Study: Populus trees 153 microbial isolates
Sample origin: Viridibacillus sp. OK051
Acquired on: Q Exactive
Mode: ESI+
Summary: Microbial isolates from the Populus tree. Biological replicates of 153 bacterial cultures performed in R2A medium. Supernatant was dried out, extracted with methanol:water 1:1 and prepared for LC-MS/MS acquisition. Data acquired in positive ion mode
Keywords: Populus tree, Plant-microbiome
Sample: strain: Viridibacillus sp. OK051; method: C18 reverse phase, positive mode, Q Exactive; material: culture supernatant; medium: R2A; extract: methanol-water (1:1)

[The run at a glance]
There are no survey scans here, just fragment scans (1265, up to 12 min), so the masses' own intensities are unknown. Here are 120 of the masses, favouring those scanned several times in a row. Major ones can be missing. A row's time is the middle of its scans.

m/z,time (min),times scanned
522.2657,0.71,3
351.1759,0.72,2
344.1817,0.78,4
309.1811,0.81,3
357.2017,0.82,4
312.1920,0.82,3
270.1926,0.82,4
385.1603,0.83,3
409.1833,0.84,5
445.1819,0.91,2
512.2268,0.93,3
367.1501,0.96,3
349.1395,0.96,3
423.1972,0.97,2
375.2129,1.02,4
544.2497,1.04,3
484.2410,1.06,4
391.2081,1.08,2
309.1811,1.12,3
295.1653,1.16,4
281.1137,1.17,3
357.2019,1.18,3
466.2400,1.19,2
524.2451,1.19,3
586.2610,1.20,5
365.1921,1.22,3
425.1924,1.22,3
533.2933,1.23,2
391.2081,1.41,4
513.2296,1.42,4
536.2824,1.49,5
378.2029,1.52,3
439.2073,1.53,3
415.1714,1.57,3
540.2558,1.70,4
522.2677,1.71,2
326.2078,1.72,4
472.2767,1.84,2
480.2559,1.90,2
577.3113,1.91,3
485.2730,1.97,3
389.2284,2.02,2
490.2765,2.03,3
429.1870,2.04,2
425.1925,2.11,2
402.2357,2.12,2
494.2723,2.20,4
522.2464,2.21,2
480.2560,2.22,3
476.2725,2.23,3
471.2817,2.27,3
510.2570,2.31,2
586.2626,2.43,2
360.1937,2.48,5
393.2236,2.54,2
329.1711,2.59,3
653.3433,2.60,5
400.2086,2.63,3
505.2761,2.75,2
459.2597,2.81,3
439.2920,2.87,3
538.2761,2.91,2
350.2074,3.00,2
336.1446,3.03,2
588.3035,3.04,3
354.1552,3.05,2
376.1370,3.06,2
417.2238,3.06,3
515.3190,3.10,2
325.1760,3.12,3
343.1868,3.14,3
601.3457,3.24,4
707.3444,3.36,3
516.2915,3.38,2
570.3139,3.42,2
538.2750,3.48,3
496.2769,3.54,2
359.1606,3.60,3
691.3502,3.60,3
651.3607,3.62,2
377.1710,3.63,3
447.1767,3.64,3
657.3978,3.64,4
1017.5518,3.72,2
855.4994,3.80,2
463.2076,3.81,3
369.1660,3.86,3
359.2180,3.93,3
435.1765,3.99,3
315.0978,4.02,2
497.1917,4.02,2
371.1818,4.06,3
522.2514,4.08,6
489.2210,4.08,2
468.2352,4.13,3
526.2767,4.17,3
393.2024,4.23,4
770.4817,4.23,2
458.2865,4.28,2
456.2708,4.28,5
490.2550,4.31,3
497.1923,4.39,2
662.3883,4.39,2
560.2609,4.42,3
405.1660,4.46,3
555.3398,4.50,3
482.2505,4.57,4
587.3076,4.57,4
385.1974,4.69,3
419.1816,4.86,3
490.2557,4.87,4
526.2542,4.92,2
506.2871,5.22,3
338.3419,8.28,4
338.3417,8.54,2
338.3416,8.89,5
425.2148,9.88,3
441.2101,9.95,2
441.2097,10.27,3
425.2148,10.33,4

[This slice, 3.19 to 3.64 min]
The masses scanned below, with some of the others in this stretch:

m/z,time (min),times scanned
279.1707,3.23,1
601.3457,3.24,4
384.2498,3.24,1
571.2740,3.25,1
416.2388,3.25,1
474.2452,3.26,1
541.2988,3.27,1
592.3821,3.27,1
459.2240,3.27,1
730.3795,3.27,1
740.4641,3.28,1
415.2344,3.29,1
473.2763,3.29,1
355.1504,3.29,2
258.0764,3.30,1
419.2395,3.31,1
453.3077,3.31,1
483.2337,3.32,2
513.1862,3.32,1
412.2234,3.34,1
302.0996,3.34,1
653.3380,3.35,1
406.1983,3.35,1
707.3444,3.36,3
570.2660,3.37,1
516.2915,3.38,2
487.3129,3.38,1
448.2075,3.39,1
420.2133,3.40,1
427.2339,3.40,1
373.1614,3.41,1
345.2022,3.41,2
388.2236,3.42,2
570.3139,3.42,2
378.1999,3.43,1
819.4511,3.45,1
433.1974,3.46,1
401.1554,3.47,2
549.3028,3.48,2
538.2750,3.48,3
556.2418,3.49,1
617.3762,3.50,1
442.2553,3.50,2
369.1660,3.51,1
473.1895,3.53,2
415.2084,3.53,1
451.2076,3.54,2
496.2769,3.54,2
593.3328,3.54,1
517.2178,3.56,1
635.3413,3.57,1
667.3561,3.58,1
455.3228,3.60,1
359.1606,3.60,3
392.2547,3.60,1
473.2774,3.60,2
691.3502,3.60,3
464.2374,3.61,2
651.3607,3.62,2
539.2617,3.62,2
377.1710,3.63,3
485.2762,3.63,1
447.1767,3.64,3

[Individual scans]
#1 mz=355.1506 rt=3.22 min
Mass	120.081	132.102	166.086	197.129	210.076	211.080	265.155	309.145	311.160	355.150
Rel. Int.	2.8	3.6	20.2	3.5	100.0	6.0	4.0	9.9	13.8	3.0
C16H23N2O7+; most likely C16H22N2O7 as [M+H]+. No structure assigned. Estimated probability 0.93. Likely class: Carboxylic acids and derivatives.
Peak assignments: m/z 355.150 precursor; m/z 311.160 C15H23N2O5+ (loss of CO2); m/z 309.145 C15H21N2O5+ (loss of CH2O2); m/z 210.076 C10H12NO4+; m/z 166.086 C9H12NO2+

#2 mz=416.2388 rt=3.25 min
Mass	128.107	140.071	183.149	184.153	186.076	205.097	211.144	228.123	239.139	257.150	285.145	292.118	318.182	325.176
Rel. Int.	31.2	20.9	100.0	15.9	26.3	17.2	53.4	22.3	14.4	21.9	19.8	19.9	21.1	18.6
Best ion formula, uncertain: C19H34N3O7+. Estimated probability 0.57.
Peak assignments: m/z 325.176 C16H25N2O5+ (loss of C3H9NO2); m/z 318.182 C17H24N3O3+; m/z 285.145 C13H21N2O5+; m/z 257.150 C12H21N2O4+; m/z 239.139 C12H19N2O3+; m/z 228.123 C11H18NO4+; m/z 211.144 C11H19N2O2+; m/z 205.097 C11H13N2O2+; m/z 186.076 C8H12NO4+; m/z 183.149 C10H19N2O+; m/z 140.071 C7H10NO2+; m/z 128.107 C7H14NO+

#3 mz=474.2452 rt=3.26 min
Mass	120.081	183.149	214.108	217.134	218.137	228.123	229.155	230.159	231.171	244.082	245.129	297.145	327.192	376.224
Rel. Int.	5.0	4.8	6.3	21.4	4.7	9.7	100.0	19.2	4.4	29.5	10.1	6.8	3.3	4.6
Best ion formula, uncertain: C21H36N3O9+. Estimated probability 0.64.
Peak assignments: m/z 376.224 C20H30N3O4+; m/z 297.145 C14H21N2O5+; m/z 245.129 C14H17N2O2+; m/z 244.082 C10H14NO6+; m/z 231.171 C11H23N2O3+; m/z 229.155 C11H21N2O3+; m/z 228.123 C11H18NO4+; m/z 217.134 C13H17N2O+; m/z 214.108 C10H16NO4+; m/z 183.149 C10H19N2O+

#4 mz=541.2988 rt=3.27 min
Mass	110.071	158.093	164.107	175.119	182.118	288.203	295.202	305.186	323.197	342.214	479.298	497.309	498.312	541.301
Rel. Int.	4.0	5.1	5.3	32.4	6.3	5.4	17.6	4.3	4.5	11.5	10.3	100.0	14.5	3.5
Mass differences fit CO2 to 497.309. By mass alone: 164.107 C10H14NO+, 158.093 C6H12N3O2+. Candidate ion formulas, none certain: C24H41N6O8+, score 0.08. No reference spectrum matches.

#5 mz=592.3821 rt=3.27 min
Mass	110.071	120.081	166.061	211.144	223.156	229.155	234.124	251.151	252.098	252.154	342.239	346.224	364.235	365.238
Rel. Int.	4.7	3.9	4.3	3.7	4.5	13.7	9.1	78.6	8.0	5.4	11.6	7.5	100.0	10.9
Tentatively CCC(C)C(NC(=O)C1CCCN1C(=O)C(Cc1cnc[nH]1)NC(=O)C(CC(C)C)NC(=O)C(N)CC(C)C)C(=O)O or a related isomer (C29H49N7O6, [M+H]+). Estimated probability 0.52. Likely class: Polypeptides.
Peak assignments: m/z 364.235 C18H30N5O3+; m/z 346.224 C18H28N5O2+; m/z 252.098 C11H14N3O4+; m/z 251.151 C12H19N4O2+; m/z 234.124 C12H16N3O2+; m/z 229.155 C11H21N2O3+; m/z 223.156 C11H19N4O+; m/z 166.061 C7H8N3O2+; m/z 110.071 C5H8N3+

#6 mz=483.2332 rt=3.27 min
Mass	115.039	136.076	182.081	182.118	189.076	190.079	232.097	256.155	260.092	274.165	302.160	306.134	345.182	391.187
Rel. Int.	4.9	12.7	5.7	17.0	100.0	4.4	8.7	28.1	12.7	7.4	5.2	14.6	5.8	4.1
C23H35N2O9+; most likely C23H34N2O9 as [M+H]+. No structure assigned. Estimated probability 0.84.
Peak assignments: m/z 391.187 C20H27N2O6+ (loss of C3H8O3); m/z 345.182 C19H25N2O4+; m/z 306.134 C16H20NO5+; m/z 302.160 C14H24NO6+; m/z 274.165 C13H24NO5+; m/z 260.092 C14H14NO4+; m/z 256.155 C13H22NO4+; m/z 232.097 C13H14NO3+; m/z 189.076 C8H13O5+; m/z 182.118 C10H16NO2+; m/z 182.081 C9H12NO3+; m/z 115.039 C5H7O3+

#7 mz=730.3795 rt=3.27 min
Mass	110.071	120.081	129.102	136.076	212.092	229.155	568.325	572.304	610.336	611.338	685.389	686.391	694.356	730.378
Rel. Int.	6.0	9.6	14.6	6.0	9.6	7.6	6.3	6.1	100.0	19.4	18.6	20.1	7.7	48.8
Mass differences fit CO2 to 686.391. By mass alone: 110.071 C5H8N3+. No confident formula. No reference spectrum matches.

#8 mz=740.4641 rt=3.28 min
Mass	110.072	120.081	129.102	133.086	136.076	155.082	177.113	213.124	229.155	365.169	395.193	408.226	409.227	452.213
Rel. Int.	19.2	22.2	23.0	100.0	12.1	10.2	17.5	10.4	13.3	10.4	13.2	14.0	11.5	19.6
Best ion formula, uncertain: C32H70NO17+. Estimated probability 0.82. Likely class: Organooxygen compounds.
Peak assignments: m/z 395.193 C17H31O10+; m/z 177.113 C8H17O4+; m/z 133.086 C6H13O3+

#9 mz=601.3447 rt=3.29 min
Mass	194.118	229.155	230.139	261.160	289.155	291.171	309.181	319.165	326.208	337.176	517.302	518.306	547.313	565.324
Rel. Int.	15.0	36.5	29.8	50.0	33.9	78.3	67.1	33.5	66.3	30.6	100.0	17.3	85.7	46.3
C28H49N4O10+; most likely C28H48N4O10 as [M+H]+. No structure assigned. Estimated probability 0.72.
Peak assignments: m/z 565.324 C28H45N4O8+ (loss of 2 H2O); m/z 547.313 C28H43N4O7+ (loss of 3 H2O); m/z 337.176 C17H25N2O5+; m/z 326.208 C16H28N3O4+; m/z 319.165 C17H23N2O4+; m/z 309.181 C16H25N2O4+; m/z 291.171 C16H23N2O3+; m/z 289.155 C16H21N2O3+; m/z 261.160 C15H21N2O2+; m/z 230.139 C11H20NO4+; m/z 229.155 C11H21N2O3+; m/z 194.118 C11H16NO2+

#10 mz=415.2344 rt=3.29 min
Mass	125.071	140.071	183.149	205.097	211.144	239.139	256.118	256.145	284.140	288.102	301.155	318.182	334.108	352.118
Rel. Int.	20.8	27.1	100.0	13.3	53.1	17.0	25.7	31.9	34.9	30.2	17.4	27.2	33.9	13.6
Tentatively CC(C)CC(NC(=O)C1CCCN1)C(=O)NC(Cc1c[nH]c2ccccc12)C(=O)O or a related isomer (C22H30N4O4, [M+H]+). Estimated probability 0.50.
Peak assignments: m/z 318.182 C17H24N3O3+ (loss of C5H7NO); m/z 301.155 C17H21N2O3+; m/z 284.140 C16H18N3O2+; m/z 256.145 C15H18N3O+; m/z 239.139 C12H19N2O3+; m/z 211.144 C11H19N2O2+; m/z 205.097 C11H13N2O2+; m/z 183.149 C10H19N2O+; m/z 140.071 C7H10NO2+; m/z 125.071 C6H9N2O+

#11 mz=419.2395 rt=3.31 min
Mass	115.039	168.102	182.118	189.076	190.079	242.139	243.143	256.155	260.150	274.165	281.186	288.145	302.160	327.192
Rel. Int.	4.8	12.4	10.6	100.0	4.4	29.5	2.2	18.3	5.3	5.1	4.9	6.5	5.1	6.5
Best ion formula, uncertain: C19H35N2O8+. Estimated probability 0.65.
Peak assignments: m/z 327.192 C16H27N2O5+ (loss of C3H8O3); m/z 302.160 C14H24NO6+; m/z 288.145 C13H22NO6+; m/z 281.186 C15H25N2O3+; m/z 274.165 C13H24NO5+; m/z 260.150 C12H22NO5+; m/z 256.155 C13H22NO4+; m/z 242.139 C12H20NO4+; m/z 189.076 C8H13O5+; m/z 182.118 C10H16NO2+; m/z 168.102 C9H14NO2+; m/z 115.039 C5H7O3+

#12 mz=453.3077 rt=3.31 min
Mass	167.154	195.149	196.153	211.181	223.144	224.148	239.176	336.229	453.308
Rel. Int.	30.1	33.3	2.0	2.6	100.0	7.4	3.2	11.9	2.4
C23H41N4O5+; most likely C23H40N4O5 as [M+H]+. No structure assigned. Estimated probability 0.73.
Peak assignments: m/z 453.308 precursor; m/z 336.229 C18H30N3O3+; m/z 223.144 C12H19N2O2+; m/z 195.149 C11H19N2O+; m/z 167.154 C10H19N2+

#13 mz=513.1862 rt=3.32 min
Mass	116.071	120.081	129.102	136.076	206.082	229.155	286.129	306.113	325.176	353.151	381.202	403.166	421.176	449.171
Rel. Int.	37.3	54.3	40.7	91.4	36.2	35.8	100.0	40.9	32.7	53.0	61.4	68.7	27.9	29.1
C26H29N2O9+; most likely C26H28N2O9 as [M+H]+. No structure assigned. This scan alone may not settle the call. Estimated probability 0.79.
Peak assignments: m/z 449.171 C25H25N2O6+ (loss of CH2O2 + H2O); m/z 421.176 C24H25N2O5+ (loss of C2H4O4); m/z 403.166 C24H23N2O4+; m/z 353.151 C20H21N2O4+; m/z 306.113 C19H16NO3+; m/z 286.129 C13H20NO6+; m/z 229.155 C11H21N2O3+; m/z 206.082 C11H12NO3+; m/z 116.071 C5H10NO2+

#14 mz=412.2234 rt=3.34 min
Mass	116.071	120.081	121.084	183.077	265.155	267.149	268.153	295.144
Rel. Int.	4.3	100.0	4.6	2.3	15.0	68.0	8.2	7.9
[M+H]+ of C23H29N3O4; probably Phe-Phe-Val, CC(C)C(NC(=O)C(Cc1ccccc1)NC(=O)C(N)Cc1ccccc1)C(=O)O or a near isomer. Estimated probability 0.72. Likely class: Carboxylic acids and derivatives.
Peak assignments: m/z 295.144 C18H19N2O2+; m/z 267.149 C17H19N2O+; m/z 265.155 C14H21N2O3+; m/z 116.071 C5H10NO2+

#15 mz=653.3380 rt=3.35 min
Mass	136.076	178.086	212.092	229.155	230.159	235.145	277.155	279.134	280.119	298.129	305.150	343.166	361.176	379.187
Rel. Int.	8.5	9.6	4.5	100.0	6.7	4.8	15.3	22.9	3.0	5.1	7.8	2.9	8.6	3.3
Best ion formula, uncertain: C31H49N4O11+. This scan alone may not settle the call. Estimated probability 0.64.
Peak assignments: m/z 361.176 C19H25N2O5+; m/z 305.150 C16H21N2O4+; m/z 298.129 C14H20NO6+; m/z 279.134 C14H19N2O4+; m/z 277.155 C15H21N2O3+; m/z 235.145 C13H19N2O2+; m/z 229.155 C11H21N2O3+; m/z 212.092 C10H14NO4+; m/z 178.086 C10H12NO2+

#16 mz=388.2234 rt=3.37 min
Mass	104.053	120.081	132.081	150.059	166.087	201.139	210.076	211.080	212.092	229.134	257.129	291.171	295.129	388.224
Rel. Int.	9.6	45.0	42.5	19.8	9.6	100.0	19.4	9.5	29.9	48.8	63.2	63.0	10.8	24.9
C21H30N3O4+; most likely C21H29N3O4 as [M+H]+. No structure assigned. Estimated probability 0.84.
Peak assignments: m/z 388.224 precursor; m/z 291.171 C16H23N2O3+ (loss of C5H7NO); m/z 257.129 C15H17N2O2+; m/z 229.134 C14H17N2O+; m/z 212.092 C10H14NO4+; m/z 210.076 C10H12NO4+; m/z 201.139 C13H17N2+; m/z 166.087 C9H12NO2+; m/z 132.081 C9H10N+

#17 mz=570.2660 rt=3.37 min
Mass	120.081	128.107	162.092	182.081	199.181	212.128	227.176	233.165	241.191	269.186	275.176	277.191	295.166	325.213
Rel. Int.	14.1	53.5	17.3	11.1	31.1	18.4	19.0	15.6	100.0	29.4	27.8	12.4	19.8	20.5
By mass alone: 128.107 C7H14NO+. Candidate ion formulas, none certain: C26H40N3O11+, score 0.45. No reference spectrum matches.

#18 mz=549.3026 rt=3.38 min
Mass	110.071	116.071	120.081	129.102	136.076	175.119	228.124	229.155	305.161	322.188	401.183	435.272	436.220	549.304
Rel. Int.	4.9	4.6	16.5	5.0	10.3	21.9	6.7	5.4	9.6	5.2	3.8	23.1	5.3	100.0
C26H41N6O7+; most likely C26H40N6O7 as [M+H]+. No structure assigned. Estimated probability 0.71.
Peak assignments: m/z 549.304 precursor; m/z 436.220 C20H30N5O6+; m/z 435.272 C21H35N6O4+; m/z 401.183 C20H25N4O5+; m/z 322.188 C15H24N5O3+; m/z 305.161 C15H21N4O3+; m/z 229.155 C11H21N2O3+; m/z 175.119 C6H15N4O2+; m/z 116.071 C5H10NO2+; m/z 110.071 C5H8N3+

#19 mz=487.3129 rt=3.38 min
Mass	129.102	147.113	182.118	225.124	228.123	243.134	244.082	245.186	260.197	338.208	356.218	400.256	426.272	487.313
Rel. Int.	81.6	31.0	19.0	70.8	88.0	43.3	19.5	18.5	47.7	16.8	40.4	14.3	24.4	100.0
C23H43N4O7+; most likely C23H42N4O7 as [M+H]+. No structure assigned. Estimated probability 0.90.
Peak assignments: m/z 487.313 precursor; m/z 426.272 C22H38N2O6+•; m/z 400.256 C20H36N2O6+•; m/z 356.218 C17H30N3O5+; m/z 338.208 C17H28N3O4+; m/z 260.197 C12H26N3O3+; m/z 245.186 C12H25N2O3+; m/z 244.082 C10H14NO6+; m/z 243.134 C11H19N2O4+; m/z 228.123 C11H18NO4+; m/z 225.124 C11H17N2O3+; m/z 182.118 C10H16NO2+; m/z 147.113 C6H15N2O2+

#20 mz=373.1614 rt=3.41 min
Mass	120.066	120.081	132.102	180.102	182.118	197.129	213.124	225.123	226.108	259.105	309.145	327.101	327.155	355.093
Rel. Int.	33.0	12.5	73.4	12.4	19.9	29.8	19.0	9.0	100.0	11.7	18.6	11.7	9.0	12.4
C16H25N2O8+; most likely C16H24N2O8 as [M+H]+. No structure assigned. Estimated probability 0.89. Likely class: Carboxylic acids and derivatives.
Peak assignments: m/z 327.155 C15H23N2O6+ (loss of CH2O2); m/z 309.145 C15H21N2O5+ (loss of CH2O2 + H2O); m/z 259.105 C11H17NO6+•; m/z 226.108 C11H16NO4+; m/z 225.123 C11H17N2O3+; m/z 213.124 C10H17N2O3+; m/z 197.129 C10H17N2O2+; m/z 182.118 C10H16NO2+; m/z 180.102 C10H14NO2+; m/z 132.102 C6H14NO2+

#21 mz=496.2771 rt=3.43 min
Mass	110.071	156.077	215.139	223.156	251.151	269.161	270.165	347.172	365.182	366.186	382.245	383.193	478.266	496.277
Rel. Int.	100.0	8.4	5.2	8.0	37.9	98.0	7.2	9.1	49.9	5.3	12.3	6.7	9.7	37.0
C23H38N5O7+; most likely C23H37N5O7 as [M+H]+. No structure assigned. Estimated probability 0.99. Likely class: Carboxylic acids and derivatives.
Peak assignments: m/z 496.277 precursor; m/z 478.266 C23H36N5O6+ (loss of H2O); m/z 383.193 C17H27N4O6+; m/z 382.245 C18H32N5O4+; m/z 365.182 C17H25N4O5+; m/z 347.172 C17H23N4O4+; m/z 269.161 C12H21N4O3+; m/z 251.151 C12H19N4O2+; m/z 223.156 C11H19N4O+; m/z 215.139 C10H19N2O3+; m/z 156.077 C6H10N3O2+; m/z 110.071 C5H8N3+

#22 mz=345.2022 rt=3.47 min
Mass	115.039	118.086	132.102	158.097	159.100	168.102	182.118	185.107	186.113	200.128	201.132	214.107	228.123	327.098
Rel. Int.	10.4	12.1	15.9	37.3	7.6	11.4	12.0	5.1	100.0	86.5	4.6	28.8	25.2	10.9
C16H29N2O6+; most likely C16H28N2O6 as [M+H]+. No structure assigned. Estimated probability 0.99. Likely class: Carboxylic acids and derivatives.
Peak assignments: m/z 228.123 C11H18NO4+; m/z 214.107 C10H16NO4+; m/z 200.128 C10H18NO3+; m/z 186.113 C9H16NO3+; m/z 185.107 C12H13N2+; m/z 182.118 C10H16NO2+; m/z 168.102 C9H14NO2+; m/z 158.097 C11H12N+; m/z 132.102 C6H14NO2+; m/z 118.086 C5H12NO2+; m/z 115.039 C5H7O3+

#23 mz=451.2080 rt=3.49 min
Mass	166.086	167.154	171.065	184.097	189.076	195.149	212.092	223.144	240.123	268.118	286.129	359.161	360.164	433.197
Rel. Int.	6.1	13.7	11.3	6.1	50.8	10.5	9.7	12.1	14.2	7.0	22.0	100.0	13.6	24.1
C22H31N2O8+; most likely C22H30N2O8 as [M+H]+. No structure assigned. Estimated probability 1.00.
Peak assignments: m/z 433.197 C22H29N2O7+ (loss of H2O); m/z 359.161 C19H23N2O5+ (loss of C3H8O3); m/z 286.129 C13H20NO6+; m/z 268.118 C13H18NO5+; m/z 240.123 C12H18NO4+; m/z 223.144 C12H19N2O2+; m/z 212.092 C10H14NO4+; m/z 195.149 C11H19N2O+; m/z 189.076 C8H13O5+; m/z 184.097 C9H14NO3+; m/z 171.065 C8H11O4+; m/z 167.154 C10H19N2+; m/z 166.086 C9H12NO2+

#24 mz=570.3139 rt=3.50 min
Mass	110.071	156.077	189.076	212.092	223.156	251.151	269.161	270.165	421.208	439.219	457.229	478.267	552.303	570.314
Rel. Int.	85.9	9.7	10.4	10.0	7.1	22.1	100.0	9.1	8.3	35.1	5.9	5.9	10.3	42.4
C26H44N5O9+; most likely C26H43N5O9 as [M+H]+. No structure assigned. Estimated probability 0.98.
Peak assignments: m/z 570.314 precursor; m/z 552.303 C26H42N5O8+ (loss of H2O); m/z 478.267 C23H36N5O6+ (loss of C3H8O3); m/z 457.229 C20H33N4O8+; m/z 439.219 C20H31N4O7+; m/z 421.208 C20H29N4O6+; m/z 269.161 C12H21N4O3+; m/z 251.151 C12H19N4O2+; m/z 223.156 C11H19N4O+; m/z 212.092 C10H14NO4+; m/z 189.076 C8H13O5+; m/z 156.077 C6H10N3O2+; m/z 110.071 C5H8N3+

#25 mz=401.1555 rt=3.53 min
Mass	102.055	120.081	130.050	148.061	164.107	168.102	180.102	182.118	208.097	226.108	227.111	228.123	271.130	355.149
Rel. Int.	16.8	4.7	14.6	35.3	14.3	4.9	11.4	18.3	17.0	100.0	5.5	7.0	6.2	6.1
C17H25N2O9+; most likely C17H24N2O9 as [M+H]+. No structure assigned. Estimated probability 0.85.
Peak assignments: m/z 355.149 C16H23N2O7+ (loss of CH2O2); m/z 271.130 C12H19N2O5+; m/z 228.123 C11H18NO4+; m/z 226.108 C11H16NO4+; m/z 208.097 C11H14NO3+; m/z 182.118 C10H16NO2+; m/z 180.102 C10H14NO2+; m/z 168.102 C9H14NO2+; m/z 164.107 C10H14NO+; m/z 148.061 C5H10NO4+; m/z 130.050 C5H8NO3+; m/z 102.055 C4H8NO2+

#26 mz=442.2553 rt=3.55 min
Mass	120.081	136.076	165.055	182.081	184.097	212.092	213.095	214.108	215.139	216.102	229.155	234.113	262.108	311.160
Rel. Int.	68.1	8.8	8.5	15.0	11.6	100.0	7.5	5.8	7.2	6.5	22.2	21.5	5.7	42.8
C21H36N3O7+; most likely C21H35N3O7 as [M+H]+. No structure assigned. Estimated probability 0.89.
Peak assignments: m/z 311.160 C15H23N2O5+; m/z 234.113 C13H16NO3+; m/z 229.155 C11H21N2O3+; m/z 216.102 C13H14NO2+; m/z 215.139 C10H19N2O3+; m/z 214.108 C10H16NO4+; m/z 212.092 C10H14NO4+; m/z 184.097 C9H14NO3+; m/z 182.081 C9H12NO3+; m/z 165.055 C9H9O3+

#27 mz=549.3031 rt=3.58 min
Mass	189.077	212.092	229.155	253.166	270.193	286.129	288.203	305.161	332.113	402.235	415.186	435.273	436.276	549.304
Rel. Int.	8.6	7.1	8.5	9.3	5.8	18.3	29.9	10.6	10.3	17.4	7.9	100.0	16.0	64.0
C26H41N6O7+; most likely C26H40N6O7 as [M+H]+. No structure assigned. Estimated probability 0.79.
Peak assignments: m/z 549.304 precursor; m/z 415.186 C22H27N2O6+; m/z 402.235 C17H32N5O6+; m/z 332.113 C17H18NO6+; m/z 305.161 C15H21N4O3+; m/z 288.203 C12H26N5O3+; m/z 286.129 C13H20NO6+; m/z 270.193 C12H24N5O2+; m/z 253.166 C12H21N4O2+; m/z 229.155 C11H21N2O3+; m/z 212.092 C10H14NO4+; m/z 189.077 C9H9N4O+

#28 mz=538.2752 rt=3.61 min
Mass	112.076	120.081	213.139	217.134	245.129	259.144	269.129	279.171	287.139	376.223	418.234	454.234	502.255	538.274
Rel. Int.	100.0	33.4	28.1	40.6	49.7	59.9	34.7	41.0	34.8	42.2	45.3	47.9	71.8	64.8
C26H40N3O9+; most likely C26H39N3O9 as [M+H]+. No structure assigned. Estimated probability 0.97.
Peak assignments: m/z 538.274 precursor; m/z 502.255 C26H36N3O7+ (loss of 2 H2O); m/z 454.234 C25H32N3O5+; m/z 418.234 C22H32N3O5+; m/z 376.223 C20H30N3O4+; m/z 287.139 C16H19N2O3+; m/z 279.171 C15H23N2O3+; m/z 269.129 C16H17N2O2+; m/z 259.144 C15H19N2O2+; m/z 245.129 C14H17N2O2+; m/z 217.134 C13H17N2O+; m/z 213.139 C14H17N2+; m/z 112.076 C6H10NO+

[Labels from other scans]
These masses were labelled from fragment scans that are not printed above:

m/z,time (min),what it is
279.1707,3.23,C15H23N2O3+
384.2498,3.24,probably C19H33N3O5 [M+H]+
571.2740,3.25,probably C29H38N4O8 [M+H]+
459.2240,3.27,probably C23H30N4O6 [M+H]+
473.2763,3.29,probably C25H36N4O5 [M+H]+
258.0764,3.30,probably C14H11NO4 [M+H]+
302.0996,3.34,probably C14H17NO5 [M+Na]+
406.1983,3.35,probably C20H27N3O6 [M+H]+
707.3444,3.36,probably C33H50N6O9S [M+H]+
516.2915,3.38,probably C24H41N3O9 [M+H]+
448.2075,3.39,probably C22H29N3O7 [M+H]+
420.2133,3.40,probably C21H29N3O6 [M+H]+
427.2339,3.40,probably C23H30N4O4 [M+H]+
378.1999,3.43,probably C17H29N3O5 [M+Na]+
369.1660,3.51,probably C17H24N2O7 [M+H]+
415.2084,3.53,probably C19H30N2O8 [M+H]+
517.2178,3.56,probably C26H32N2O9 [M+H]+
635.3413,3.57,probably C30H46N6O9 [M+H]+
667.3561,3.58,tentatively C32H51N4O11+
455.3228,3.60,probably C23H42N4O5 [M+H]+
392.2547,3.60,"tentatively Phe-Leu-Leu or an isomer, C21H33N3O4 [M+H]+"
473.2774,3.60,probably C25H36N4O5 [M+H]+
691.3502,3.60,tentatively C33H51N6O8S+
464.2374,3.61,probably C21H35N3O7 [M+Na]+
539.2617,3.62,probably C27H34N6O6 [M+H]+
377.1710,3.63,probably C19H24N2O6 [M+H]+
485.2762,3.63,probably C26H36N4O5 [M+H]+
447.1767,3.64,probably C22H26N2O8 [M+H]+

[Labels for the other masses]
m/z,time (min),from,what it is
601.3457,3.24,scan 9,probably C28H48N4O10 [M+H]+
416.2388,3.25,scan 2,tentatively C19H34N3O7+
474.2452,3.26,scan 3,tentatively C21H36N3O9+
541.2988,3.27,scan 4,unknown
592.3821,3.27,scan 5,"tentatively CCC(C)C(NC(=O)C1CCCN1C(=O)C(Cc1cnc[nH]1)NC(=O)C(CC(C)C)NC(=O)C(N)CC(C)C)C(=O)O or an isomer, C29H49N7O6 [M+H]+"
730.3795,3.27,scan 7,unknown
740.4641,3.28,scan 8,tentatively C32H70NO17+
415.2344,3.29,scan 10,"tentatively CC(C)CC(NC(=O)C1CCCN1)C(=O)NC(Cc1c[nH]c2ccccc12)C(=O)O or an isomer, C22H30N4O4 [M+H]+"
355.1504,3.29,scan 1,probably C16H22N2O7 [M+H]+
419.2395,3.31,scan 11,tentatively C19H35N2O8+
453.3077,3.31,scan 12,probably C23H40N4O5 [M+H]+
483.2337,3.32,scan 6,probably C23H34N2O9 [M+H]+
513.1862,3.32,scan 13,probably C26H28N2O9 [M+H]+
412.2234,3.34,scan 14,"likely Phe-Phe-Val or an isomer, C23H29N3O4 [M+H]+"
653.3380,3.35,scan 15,tentatively C31H49N4O11+
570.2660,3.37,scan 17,unknown
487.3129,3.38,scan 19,probably C23H42N4O7 [M+H]+
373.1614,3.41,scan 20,probably C16H24N2O8 [M+H]+
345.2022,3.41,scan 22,probably C16H28N2O6 [M+H]+
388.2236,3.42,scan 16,probably C21H29N3O4 [M+H]+
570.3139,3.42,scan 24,probably C26H43N5O9 [M+H]+
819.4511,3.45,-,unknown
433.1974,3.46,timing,probably [M+H-H2O]+ of the molecule that gives 451.2076 (C22H30N2O8)
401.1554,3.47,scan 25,probably C17H24N2O9 [M+H]+
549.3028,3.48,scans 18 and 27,probably C26H40N6O7 [M+H]+
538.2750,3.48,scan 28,probably C26H39N3O9 [M+H]+
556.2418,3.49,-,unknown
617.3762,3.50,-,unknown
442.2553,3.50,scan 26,probably C21H35N3O7 [M+H]+
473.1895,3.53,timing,probably [M+Na]+ of the molecule that gives 451.2076 (C22H30N2O8)
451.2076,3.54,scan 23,probably C22H30N2O8 [M+H]+
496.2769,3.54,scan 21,probably C23H37N5O7 [M+H]+
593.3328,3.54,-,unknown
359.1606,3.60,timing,probably [M+H-H2O]+ of the molecule that gives 377.1710 (C19H24N2O6)
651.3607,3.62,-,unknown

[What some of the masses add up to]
- At 3.54 min, 3 masses probably come from one molecule, C22H30N2O8: 451.2076 [M+H]+, 473.1895 [M+Na]+ and 433.1974 [M+H-H2O]+.
- At 3.63 min, 2 masses probably come from one molecule, C19H24N2O6: 377.1710 [M+H]+ and 359.1606 [M+H-H2O]+.